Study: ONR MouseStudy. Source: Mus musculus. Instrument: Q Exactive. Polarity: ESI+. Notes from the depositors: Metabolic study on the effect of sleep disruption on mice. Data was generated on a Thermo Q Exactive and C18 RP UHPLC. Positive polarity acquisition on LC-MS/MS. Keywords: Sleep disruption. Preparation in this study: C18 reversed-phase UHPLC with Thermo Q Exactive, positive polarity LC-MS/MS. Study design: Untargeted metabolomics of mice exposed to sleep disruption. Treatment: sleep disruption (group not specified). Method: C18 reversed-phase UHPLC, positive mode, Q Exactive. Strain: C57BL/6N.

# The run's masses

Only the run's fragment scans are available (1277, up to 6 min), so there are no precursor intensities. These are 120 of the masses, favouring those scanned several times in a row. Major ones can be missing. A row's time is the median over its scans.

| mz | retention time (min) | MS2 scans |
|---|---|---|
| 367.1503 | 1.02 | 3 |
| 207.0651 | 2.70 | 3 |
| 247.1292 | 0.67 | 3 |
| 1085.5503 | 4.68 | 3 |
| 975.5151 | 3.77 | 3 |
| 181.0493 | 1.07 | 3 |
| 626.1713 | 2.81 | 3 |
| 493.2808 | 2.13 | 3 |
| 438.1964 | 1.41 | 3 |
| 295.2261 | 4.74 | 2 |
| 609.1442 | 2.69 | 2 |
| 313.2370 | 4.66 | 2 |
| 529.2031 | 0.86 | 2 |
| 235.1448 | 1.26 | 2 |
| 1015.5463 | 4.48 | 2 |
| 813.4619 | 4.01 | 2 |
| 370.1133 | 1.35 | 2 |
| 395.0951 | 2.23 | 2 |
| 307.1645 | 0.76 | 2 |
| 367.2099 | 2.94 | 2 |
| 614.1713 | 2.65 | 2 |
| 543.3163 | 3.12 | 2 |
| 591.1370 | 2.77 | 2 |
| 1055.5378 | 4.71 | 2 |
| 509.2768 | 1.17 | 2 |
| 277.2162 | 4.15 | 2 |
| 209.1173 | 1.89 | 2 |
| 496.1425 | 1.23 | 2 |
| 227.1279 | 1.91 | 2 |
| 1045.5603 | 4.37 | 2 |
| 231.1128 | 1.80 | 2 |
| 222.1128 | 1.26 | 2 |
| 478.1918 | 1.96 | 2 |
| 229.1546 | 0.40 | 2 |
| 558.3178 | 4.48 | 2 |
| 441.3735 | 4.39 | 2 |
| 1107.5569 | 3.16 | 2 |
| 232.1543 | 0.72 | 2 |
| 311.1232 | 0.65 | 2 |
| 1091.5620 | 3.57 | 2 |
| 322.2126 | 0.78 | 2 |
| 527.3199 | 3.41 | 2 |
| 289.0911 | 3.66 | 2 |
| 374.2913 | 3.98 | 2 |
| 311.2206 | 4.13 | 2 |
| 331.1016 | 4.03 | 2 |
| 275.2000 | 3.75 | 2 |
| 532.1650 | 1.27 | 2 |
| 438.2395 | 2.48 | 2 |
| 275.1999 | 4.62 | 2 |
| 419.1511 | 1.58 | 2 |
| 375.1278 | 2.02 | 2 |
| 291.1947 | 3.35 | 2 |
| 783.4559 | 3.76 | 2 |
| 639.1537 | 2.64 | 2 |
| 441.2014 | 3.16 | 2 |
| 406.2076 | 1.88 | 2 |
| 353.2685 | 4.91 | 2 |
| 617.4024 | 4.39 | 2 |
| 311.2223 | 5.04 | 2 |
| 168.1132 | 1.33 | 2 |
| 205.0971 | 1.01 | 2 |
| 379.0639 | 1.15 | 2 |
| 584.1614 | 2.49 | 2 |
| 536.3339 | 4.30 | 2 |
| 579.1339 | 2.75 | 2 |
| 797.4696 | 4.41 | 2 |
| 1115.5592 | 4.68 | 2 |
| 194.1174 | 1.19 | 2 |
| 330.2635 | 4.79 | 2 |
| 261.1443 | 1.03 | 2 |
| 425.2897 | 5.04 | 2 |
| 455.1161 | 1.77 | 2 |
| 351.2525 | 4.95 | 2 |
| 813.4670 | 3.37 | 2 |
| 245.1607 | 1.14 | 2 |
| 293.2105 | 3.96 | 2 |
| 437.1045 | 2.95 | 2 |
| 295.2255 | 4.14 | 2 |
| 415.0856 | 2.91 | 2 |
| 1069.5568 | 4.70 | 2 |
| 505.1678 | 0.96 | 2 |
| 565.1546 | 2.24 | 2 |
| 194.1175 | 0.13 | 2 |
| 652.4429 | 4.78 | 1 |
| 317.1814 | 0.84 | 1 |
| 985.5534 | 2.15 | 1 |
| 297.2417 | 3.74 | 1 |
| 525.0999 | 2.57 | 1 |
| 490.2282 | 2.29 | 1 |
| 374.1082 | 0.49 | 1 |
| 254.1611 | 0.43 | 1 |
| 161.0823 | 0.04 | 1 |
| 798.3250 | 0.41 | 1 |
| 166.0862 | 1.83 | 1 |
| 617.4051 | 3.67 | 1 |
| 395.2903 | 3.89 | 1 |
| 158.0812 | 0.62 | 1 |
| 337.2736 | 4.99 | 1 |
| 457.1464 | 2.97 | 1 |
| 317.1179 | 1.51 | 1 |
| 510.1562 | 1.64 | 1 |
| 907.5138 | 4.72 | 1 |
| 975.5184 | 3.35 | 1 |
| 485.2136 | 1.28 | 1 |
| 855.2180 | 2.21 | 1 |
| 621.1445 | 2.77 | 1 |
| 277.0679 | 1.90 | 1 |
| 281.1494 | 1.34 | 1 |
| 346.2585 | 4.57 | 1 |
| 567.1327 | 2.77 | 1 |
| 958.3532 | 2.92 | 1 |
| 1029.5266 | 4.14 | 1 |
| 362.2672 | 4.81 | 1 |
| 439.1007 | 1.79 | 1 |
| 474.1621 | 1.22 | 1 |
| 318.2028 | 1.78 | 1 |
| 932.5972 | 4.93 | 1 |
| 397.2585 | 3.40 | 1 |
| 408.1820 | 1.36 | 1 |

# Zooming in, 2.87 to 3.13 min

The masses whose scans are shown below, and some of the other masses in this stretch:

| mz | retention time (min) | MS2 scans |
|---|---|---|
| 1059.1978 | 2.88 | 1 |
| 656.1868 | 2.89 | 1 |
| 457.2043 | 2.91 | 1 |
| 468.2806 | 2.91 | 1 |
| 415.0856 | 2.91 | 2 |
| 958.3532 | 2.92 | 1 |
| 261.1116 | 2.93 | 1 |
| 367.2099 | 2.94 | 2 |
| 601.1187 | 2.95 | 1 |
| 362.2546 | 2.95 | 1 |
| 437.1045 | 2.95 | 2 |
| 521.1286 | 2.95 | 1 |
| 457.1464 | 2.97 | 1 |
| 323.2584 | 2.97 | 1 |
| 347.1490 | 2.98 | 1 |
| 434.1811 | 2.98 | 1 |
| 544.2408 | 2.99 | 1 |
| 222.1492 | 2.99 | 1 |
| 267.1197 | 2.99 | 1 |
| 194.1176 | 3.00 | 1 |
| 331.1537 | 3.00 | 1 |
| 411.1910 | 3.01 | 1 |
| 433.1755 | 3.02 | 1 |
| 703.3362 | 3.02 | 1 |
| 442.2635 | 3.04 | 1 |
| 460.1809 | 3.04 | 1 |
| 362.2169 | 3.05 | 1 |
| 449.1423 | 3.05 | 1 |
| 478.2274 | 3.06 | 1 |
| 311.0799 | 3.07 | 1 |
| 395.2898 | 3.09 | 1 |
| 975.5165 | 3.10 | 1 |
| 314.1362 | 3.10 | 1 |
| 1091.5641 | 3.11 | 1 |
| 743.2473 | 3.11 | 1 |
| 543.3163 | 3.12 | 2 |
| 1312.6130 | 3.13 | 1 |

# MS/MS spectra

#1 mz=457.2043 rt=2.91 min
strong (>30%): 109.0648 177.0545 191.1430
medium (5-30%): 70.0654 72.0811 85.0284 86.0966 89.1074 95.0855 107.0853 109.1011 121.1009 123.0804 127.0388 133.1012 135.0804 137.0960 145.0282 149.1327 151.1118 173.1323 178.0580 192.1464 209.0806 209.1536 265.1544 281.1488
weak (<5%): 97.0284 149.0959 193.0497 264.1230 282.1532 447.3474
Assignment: By mass alone: 173.1323 C13H17+, 149.1327 C11H17+, 133.1012 C10H13+, 121.1009 C9H13+, 109.1011 C8H13+, 107.0853 C8H11+, 95.0855 C7H11+, 89.1074 C4H13N2+, 86.0966 C5H12N+, 85.0284 C4H5O2+, 72.0811 C4H10N+, 70.0654 C4H8N+. Commonly read as 86.0966 (leucine or isoleucine immonium), though other structures fit. No formula scored well. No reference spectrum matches.

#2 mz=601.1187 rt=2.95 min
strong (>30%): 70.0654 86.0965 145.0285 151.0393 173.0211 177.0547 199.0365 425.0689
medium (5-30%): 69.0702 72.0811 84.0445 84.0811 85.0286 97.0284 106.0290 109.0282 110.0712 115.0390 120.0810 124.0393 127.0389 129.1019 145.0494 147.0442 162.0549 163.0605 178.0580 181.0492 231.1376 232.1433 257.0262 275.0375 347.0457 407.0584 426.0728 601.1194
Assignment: By mass alone: 120.0810 C8H10N+, 115.0390 C5H7O3+, 86.0965 C5H12N+, 85.0286 C4H5O2+, 84.0811 C5H10N+, 84.0445 C4H6NO+, 72.0811 C4H10N+, 70.0654 C4H8N+, 69.0702 C5H9+. Commonly read as 120.0810 (phenylalanine immonium), 86.0965 (leucine or isoleucine immonium), 84.0811 (lysine or pipecolate immonium), though other structures fit. No formula scored well. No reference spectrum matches.

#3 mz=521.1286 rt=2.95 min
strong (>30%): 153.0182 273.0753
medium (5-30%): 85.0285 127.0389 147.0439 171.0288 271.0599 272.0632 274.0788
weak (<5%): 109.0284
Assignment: The ion is C24H25O13+. (p = 1.00). Likely class: Flavonoids.
Annotated peaks:
- 85.0285: C4H5O2+
- 109.0284: C6H5O2+
- 127.0389: C6H7O3+
- 147.0439: C9H7O2+
- 153.0182: C7H5O4+
- 171.0288: C7H7O5+
- 271.0599: C15H11O5+
- 273.0753: C15H13O5+

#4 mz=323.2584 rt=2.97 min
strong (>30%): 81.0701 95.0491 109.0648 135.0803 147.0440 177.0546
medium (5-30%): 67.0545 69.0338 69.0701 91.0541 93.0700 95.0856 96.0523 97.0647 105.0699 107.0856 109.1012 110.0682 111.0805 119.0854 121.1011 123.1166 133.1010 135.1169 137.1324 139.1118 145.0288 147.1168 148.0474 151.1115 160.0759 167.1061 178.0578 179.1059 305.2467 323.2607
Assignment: The ion is C20H35O3+. (p = 1.00).
Annotated peaks:
- 67.0545: C5H7+
- 69.0338: C4H5O+
- 69.0701: C5H9+
- 81.0701: C6H9+
- 91.0541: C7H7+
- 93.0700: C7H9+
- 95.0491: C6H7O+
- 95.0856: C7H11+
- 97.0647: C6H9O+
- 105.0699: C8H9+
- 107.0856: C8H11+
- 109.0648: C7H9O+
- 109.1012: C8H13+
- 111.0805: C7H11O+
- 119.0854: C9H11+
- 121.1011: C9H13+
- 123.1166: C9H15+
- 133.1010: C10H13+
- 135.0803: C9H11O+
- 135.1169: C10H15+
- 137.1324: C10H17+
- 139.1118: C9H15O+
- 147.1168: C11H15+
- 151.1115: C10H15O+
- 167.1061: C10H15O2+
- 179.1059: C11H15O2+
- 305.2467: C20H33O2+ (loss of H2O)
- 323.2607: C20H35O3+ precursor

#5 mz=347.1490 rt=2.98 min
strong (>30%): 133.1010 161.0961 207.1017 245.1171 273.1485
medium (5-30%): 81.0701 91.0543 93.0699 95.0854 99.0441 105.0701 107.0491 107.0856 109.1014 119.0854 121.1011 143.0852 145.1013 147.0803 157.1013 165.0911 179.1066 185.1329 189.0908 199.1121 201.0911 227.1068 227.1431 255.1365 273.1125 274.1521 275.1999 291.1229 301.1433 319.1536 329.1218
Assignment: Ion formula probably C19H23O6+. (p = 0.76).
Annotated peaks:
- 81.0701: C6H9+
- 91.0543: C7H7+
- 93.0699: C7H9+
- 95.0854: C7H11+
- 99.0441: C5H7O2+
- 105.0701: C8H9+
- 107.0491: C7H7O+
- 107.0856: C8H11+
- 109.1014: C8H13+
- 119.0854: C9H11+
- 121.1011: C9H13+
- 133.1010: C10H13+
- 143.0852: C11H11+
- 145.1013: C11H13+
- 147.0803: C10H11O+
- 157.1013: C12H13+
- 161.0961: C11H13O+
- 165.0911: C10H13O2+
- 179.1066: C11H15O2+
- 185.1329: C14H17+
- 189.0908: C12H13O2+
- 199.1121: C14H15O+
- 201.0911: C13H13O2+
- 207.1017: C12H15O3+
- 227.1068: C15H15O2+
- 227.1431: C16H19O+
- 245.1171: C15H17O3+
- 255.1365: C17H19O2+ (loss of C2H4O4)
- 273.1125: C16H17O4+ (loss of C3H6O2)
- 273.1485: C17H21O3+ (loss of C2H2O3)
- 291.1229: C16H19O5+ (loss of C3H4O)
- 301.1433: C18H21O4+ (loss of CH2O2)
- 319.1536: C18H23O5+ (loss of CO)

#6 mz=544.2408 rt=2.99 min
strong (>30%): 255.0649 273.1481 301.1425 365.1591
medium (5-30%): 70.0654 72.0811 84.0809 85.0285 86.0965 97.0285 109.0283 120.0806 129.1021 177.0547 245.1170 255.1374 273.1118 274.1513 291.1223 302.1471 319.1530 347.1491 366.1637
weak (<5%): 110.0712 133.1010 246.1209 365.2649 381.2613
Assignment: Ion formula probably C25H38NO12+. (p = 0.69).
Annotated peaks:
- 85.0285: C4H5O2+
- 97.0285: C5H5O2+
- 109.0283: C6H5O2+
- 133.1010: C10H13+
- 177.0547: C10H9O3+
- 245.1170: C15H17O3+
- 255.0649: C15H11O4+
- 255.1374: C17H19O2+
- 273.1118: C16H17O4+
- 273.1481: C17H21O3+
- 291.1223: C16H19O5+
- 301.1425: C18H21O4+
- 319.1530: C18H23O5+
- 347.1491: C19H23O6+
- 365.1591: C19H25O7+

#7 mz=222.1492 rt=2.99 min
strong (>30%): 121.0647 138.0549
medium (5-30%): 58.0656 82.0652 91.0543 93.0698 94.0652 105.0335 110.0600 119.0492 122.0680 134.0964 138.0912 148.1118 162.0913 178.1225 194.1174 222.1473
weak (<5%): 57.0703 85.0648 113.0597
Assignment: C5:0 Tyramine, C13H19NO2, [M+H]+, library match (level 2). SMILES C(Cc1ccc(O)cc1)NC(=O)CCCC.
Annotated peaks:
- 57.0703: C4H9+ (piece *CCCC)
- 58.0656: C3H8N+
- 82.0652: C5H8N+
- 85.0648: C5H9O+ (piece *C(=O)CCCC)
- 91.0543: C7H7+ benzyl/tropylium
- 93.0698: C7H9+
- 94.0652: C6H8N+
- 105.0335: C7H5O+
- 110.0600: C6H8NO+
- 113.0597: C6H9O2+
- 119.0492: C8H7O+
- 121.0647: C8H9O+ (piece *CCc1ccc(O)cc1)
- 134.0964: C9H12N+ (loss of C4H8O2)
- 138.0549: C7H8NO2+ (loss of C6H12)
- 138.0912: C8H12NO+ (piece *NCCc1ccc(O)cc1)
- 148.1118: C10H14N+ (loss of C3H6O2)
- 162.0913: C10H12NO+ (loss of C3H8O)
- 178.1225: C11H16NO+ (loss of C2H4O)
- 194.1174: C11H16NO2+ (loss of C2H4)
- 222.1473: C13H20NO2+ precursor

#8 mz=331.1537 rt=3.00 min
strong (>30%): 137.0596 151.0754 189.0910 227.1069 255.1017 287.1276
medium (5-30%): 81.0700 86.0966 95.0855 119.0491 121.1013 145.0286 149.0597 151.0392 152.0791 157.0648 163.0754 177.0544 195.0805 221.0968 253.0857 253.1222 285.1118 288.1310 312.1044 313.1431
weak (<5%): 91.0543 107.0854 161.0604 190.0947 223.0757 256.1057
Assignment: Precursor ion composition C19H23O5+; no structure assigned.
Annotated peaks:
- 81.0700: C6H9+
- 91.0543: C7H7+
- 95.0855: C7H11+
- 107.0854: C8H11+
- 119.0491: C8H7O+
- 121.1013: C9H13+
- 137.0596: C8H9O2+
- 145.0286: C9H5O2+
- 149.0597: C9H9O2+
- 151.0392: C8H7O3+
- 151.0754: C9H11O2+
- 157.0648: C11H9O+
- 161.0604: C10H9O2+
- 163.0754: C10H11O2+
- 177.0544: C10H9O3+
- 189.0910: C12H13O2+
- 195.0805: C14H11O+
- 221.0968: C16H13O+
- 227.1069: C15H15O2+
- 253.0857: C16H13O3+
- 253.1222: C17H17O2+ (loss of C2H6O3)
- 255.1017: C16H15O3+ (loss of C3H8O2)
- 285.1118: C17H17O4+ (loss of C2H6O)
- 287.1276: C17H19O4+ (loss of C2H4O)
- 313.1431: C19H21O4+ (loss of H2O)

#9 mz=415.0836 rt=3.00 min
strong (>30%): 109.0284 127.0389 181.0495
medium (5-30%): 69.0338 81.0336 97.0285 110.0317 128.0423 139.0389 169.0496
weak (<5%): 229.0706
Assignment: By mass alone: 81.0336 C5H5O+, 69.0338 C4H5O+. Tentative formulas, best first: C12H19N2O14+, score 0.29. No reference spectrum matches.

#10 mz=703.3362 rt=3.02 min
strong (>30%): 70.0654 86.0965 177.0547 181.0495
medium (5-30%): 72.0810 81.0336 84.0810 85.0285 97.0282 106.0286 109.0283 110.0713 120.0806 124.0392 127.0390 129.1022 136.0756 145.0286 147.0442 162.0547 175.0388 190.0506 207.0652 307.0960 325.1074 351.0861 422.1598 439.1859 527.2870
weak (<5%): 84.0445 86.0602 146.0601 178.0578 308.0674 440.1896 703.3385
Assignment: C39H43N8O5+; most likely C39H42N8O5 as [M+H]+. No structure assigned. (p = 0.76).
Chance of each structure for C39H42N8O5 [M+H]+:
- C=CCn1c(=O)c2cnc(Nc3ccc(N4CCN(C)CC4)cc3)nc2n1-c1ccc2c(n1)C(CC)(OC(=O)C=Cc1ccc(O)c(OC)c1)CC2 (in silico) (17%)
- none of these (83%)
Annotated peaks:
- 70.0654: C4H8N+
- 72.0810: C4H10N+
- 81.0336: C5H5O+
- 84.0445: C4H6NO+
- 84.0810: C5H10N+
- 85.0285: C4H5O2+
- 86.0602: C4H8NO+
- 86.0965: C5H12N+
- 97.0282: C5H5O2+
- 106.0286: C6H4NO+
- 109.0283: C6H5O2+
- 110.0713: C5H8N3+
- 120.0806: C8H10N+
- 124.0392: C6H6NO2+
- 127.0390: C6H7O3+
- 129.1022: C6H13N2O+
- 136.0756: C8H10NO+
- 145.0286: C9H5O2+
- 146.0601: C9H8NO+
- 147.0442: C9H7O2+
- 162.0547: C9H8NO2+
- 175.0388: C10H7O3+
- 177.0547: C10H9O3+
- 181.0495: C9H9O4+
- 190.0506: C10H8NO3+
- 207.0652: C11H11O4+
- 527.2870: C29H35N8O2+
- 703.3385: C39H43N8O5+ precursor

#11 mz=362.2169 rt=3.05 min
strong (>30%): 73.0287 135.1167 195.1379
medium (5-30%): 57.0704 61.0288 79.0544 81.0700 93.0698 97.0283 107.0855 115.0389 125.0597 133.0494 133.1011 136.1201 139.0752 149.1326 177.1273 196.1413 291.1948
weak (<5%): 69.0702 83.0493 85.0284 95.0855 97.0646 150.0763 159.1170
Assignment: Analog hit: 2-[2-[(Z)-pent-2-enyl]-3-[3,4,5-trihydroxy-6-(hydroxymethyl)oxan-2-yl]oxycyclopentyl]acetic acid | CCC=CCC1C(CC(=O)O)CCC1OC1OC(CO)C(O)C(O)C1O | [M+NH4]+ | delta -30.0106 | -CH2O. Likely C17H28O7, observed as [M+NH4]+. The formula is firmer than the structure.
Annotated peaks:
- 57.0704: C4H9+
- 61.0288: C2H5O2+
- 69.0702: C5H9+
- 79.0544: C6H7+
- 81.0700: C6H9+
- 83.0493: C5H7O+
- 85.0284: C4H5O2+
- 93.0698: C7H9+
- 95.0855: C7H11+
- 97.0283: C5H5O2+
- 97.0646: C6H9O+
- 107.0855: C8H11+
- 115.0389: C5H7O3+
- 125.0597: C7H9O2+
- 133.1011: C10H13+
- 135.1167: C10H15+
- 139.0752: C8H11O2+
- 149.1326: C11H17+
- 159.1170: C12H15+
- 177.1273: C12H17O+
- 195.1379: C12H19O2+

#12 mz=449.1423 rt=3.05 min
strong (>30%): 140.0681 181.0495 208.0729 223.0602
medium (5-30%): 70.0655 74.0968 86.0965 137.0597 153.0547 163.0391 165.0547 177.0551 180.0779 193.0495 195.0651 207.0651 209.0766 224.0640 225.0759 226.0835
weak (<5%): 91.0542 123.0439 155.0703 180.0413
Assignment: C22H25O10+; most likely C22H24O10 as [M+H]+. No structure assigned. (p = 0.91). Likely class: Organooxygen compounds.
Chance of each structure for C22H24O10 [M+H]+:
- COc1cc(C(=O)C(CO)Oc2c(OC)cc(C=CC(=O)O)cc2OC)cc(OC)c1O (in silico) (12%)
- none of these (88%)
Annotated peaks:
- 91.0542: C7H7+
- 123.0439: C7H7O2+
- 137.0597: C8H9O2+
- 153.0547: C8H9O3+
- 155.0703: C8H11O3+
- 163.0391: C9H7O3+
- 165.0547: C9H9O3+
- 177.0551: C10H9O3+
- 181.0495: C9H9O4+
- 193.0495: C10H9O4+
- 195.0651: C10H11O4+
- 207.0651: C11H11O4+
- 208.0729: C11H12O4+•
- 223.0602: C11H11O5+
- 225.0759: C11H13O5+
- 226.0835: C11H14O5+•

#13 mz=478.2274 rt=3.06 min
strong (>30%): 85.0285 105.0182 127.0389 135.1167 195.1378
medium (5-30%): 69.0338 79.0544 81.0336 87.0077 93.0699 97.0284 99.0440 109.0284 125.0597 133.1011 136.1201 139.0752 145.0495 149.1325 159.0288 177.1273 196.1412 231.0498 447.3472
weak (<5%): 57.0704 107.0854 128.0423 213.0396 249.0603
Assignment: C21H36NO11+; most likely C21H32O11 as [M+NH4]+. No structure assigned. (p = 0.99).
Chance of each structure for C21H32O11 [M+NH4]+:
- CCC=CCC1C(CC(=O)O)CCC1OC1OC(COC(=O)CC(=O)O)C(O)C(O)C1O (in silico) (12%)
- none of these (88%)
Annotated peaks:
- 57.0704: C4H9+
- 69.0338: C4H5O+
- 79.0544: C6H7+
- 81.0336: C5H5O+
- 85.0285: C4H5O2+
- 87.0077: C3H3O3+
- 93.0699: C7H9+
- 97.0284: C5H5O2+
- 99.0440: C5H7O2+
- 105.0182: C3H5O4+
- 107.0854: C8H11+
- 109.0284: C6H5O2+
- 125.0597: C7H9O2+
- 127.0389: C6H7O3+
- 133.1011: C10H13+
- 135.1167: C10H15+
- 139.0752: C8H11O2+
- 145.0495: C6H9O4+
- 149.1325: C11H17+
- 159.0288: C6H7O5+
- 177.1273: C12H17O+
- 195.1378: C12H19O2+
- 213.0396: C9H9O6+
- 231.0498: C9H11O7+
- 249.0603: C9H13O8+

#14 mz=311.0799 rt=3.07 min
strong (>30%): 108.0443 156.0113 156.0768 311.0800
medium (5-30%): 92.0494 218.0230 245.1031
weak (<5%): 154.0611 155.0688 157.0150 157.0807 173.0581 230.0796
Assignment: [M+H]+ of Sulfadimethoxine (C12H14N4O4S); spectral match. COc1cc(NS(=O)(=O)c2ccc(N)cc2)nc(OC)n1 Could also be Sulfadoxine (COc1ncnc(NS(=O)(=O)c2ccc(N)cc2)c1OC). Class: Benzenoids / Benzene and substituted derivatives.
Annotated peaks:
- 92.0494: C6H6N+
- 108.0443: C6H6NO+
- 154.0611: C6H8N3O2+
- 156.0113: C6H6NO2S+
- 156.0768: C6H10N3O2+
- 218.0230: C6H8N3O4S+ (loss of C6H7N)
- 245.1031: C12H13N4O2+ (loss of H2O2S)
- 311.0800: C12H15N4O4S+ precursor

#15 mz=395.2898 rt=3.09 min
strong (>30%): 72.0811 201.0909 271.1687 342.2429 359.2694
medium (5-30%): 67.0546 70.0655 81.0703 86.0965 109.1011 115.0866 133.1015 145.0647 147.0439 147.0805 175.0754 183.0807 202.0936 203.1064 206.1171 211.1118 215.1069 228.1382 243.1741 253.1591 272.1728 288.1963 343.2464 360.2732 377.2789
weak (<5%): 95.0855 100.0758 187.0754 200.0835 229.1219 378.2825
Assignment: C22H39N2O4+; most likely C22H38N2O4 as [M+H]+. No structure assigned. (p = 0.92).
Annotated peaks:
- 67.0546: C5H7+
- 70.0655: C4H8N+
- 72.0811: C4H10N+
- 81.0703: C6H9+
- 86.0965: C5H12N+
- 95.0855: C7H11+
- 100.0758: C5H10NO+
- 109.1011: C8H13+
- 115.0866: C5H11N2O+
- 133.1015: C10H13+
- 145.0647: C10H9O+
- 147.0439: C9H7O2+
- 147.0805: C10H11O+
- 175.0754: C11H11O2+
- 183.0807: C13H11O+
- 187.0754: C12H11O2+
- 201.0909: C13H13O2+
- 203.1064: C13H15O2+
- 206.1171: C12H16NO2+
- 211.1118: C15H15O+
- 215.1069: C14H15O2+
- 342.2429: C22H32NO2+ (loss of 2 H2O + NH3)
- 359.2694: C22H35N2O2+ (loss of 2 H2O)
- 377.2789: C22H37N2O3+ (loss of H2O)

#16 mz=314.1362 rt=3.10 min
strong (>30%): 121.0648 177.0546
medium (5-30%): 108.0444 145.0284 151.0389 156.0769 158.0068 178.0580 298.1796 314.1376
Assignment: The ion is C18H20NO4+. (p = 1.00).
Annotated peaks:
- 108.0444: C6H6NO+
- 121.0648: C8H9O+
- 145.0284: C9H5O2+
- 151.0389: C8H7O3+
- 177.0546: C10H9O3+
- 314.1376: C18H20NO4+ precursor

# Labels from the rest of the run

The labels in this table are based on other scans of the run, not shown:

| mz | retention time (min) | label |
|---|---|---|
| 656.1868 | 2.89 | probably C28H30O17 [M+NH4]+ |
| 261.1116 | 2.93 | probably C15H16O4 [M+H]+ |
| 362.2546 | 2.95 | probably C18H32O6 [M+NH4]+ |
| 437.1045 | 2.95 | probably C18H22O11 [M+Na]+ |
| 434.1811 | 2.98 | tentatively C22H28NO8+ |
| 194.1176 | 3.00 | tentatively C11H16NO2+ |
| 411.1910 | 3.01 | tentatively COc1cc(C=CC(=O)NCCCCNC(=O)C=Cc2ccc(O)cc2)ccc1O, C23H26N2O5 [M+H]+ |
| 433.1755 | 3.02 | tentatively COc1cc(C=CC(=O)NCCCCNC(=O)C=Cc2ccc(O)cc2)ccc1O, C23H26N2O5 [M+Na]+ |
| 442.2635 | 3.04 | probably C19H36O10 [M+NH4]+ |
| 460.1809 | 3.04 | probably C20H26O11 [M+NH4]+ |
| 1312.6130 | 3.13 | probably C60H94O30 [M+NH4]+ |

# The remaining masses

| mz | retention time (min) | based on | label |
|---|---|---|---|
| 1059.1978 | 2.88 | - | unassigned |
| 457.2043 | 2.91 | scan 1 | unassigned |
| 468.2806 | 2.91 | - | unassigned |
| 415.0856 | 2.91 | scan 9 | unassigned |
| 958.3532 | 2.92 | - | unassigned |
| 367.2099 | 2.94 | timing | probably [M+Na]+ of the molecule that gives 362.2546 (C18H32O6) |
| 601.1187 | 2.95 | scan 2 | unassigned |
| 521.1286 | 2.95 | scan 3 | C24H25O13+ |
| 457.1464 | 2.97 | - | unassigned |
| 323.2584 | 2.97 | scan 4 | C20H35O3+ |
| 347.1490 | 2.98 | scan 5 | tentatively C19H23O6+ |
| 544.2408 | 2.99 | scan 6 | tentatively C25H38NO12+ |
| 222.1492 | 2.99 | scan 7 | putatively C5:0 Tyramine, C13H19NO2 [M+H]+ |
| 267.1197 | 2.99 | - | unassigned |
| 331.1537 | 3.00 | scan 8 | C19H23O5+ |
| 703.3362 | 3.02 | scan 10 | probably C39H42N8O5 [M+H]+ |
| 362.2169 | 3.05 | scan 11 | probably C17H28O7 [M+NH4]+ |
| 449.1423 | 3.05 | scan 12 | probably C22H24O10 [M+H]+ |
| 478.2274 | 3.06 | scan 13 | probably C21H32O11 [M+NH4]+ |
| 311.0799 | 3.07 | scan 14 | putatively Sulfadimethoxine or an isomer, C12H14N4O4S [M+H]+, often an added standard |
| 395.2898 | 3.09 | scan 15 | probably C22H38N2O4 [M+H]+ |
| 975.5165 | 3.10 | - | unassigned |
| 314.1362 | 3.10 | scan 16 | C18H20NO4+ |
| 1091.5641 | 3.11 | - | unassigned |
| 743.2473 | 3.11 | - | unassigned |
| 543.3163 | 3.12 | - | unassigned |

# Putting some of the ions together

- At 2.95 min, 2 masses probably come from one molecule, C18H32O6: 362.2546 [M+NH4]+ and 367.2099 [M+Na]+.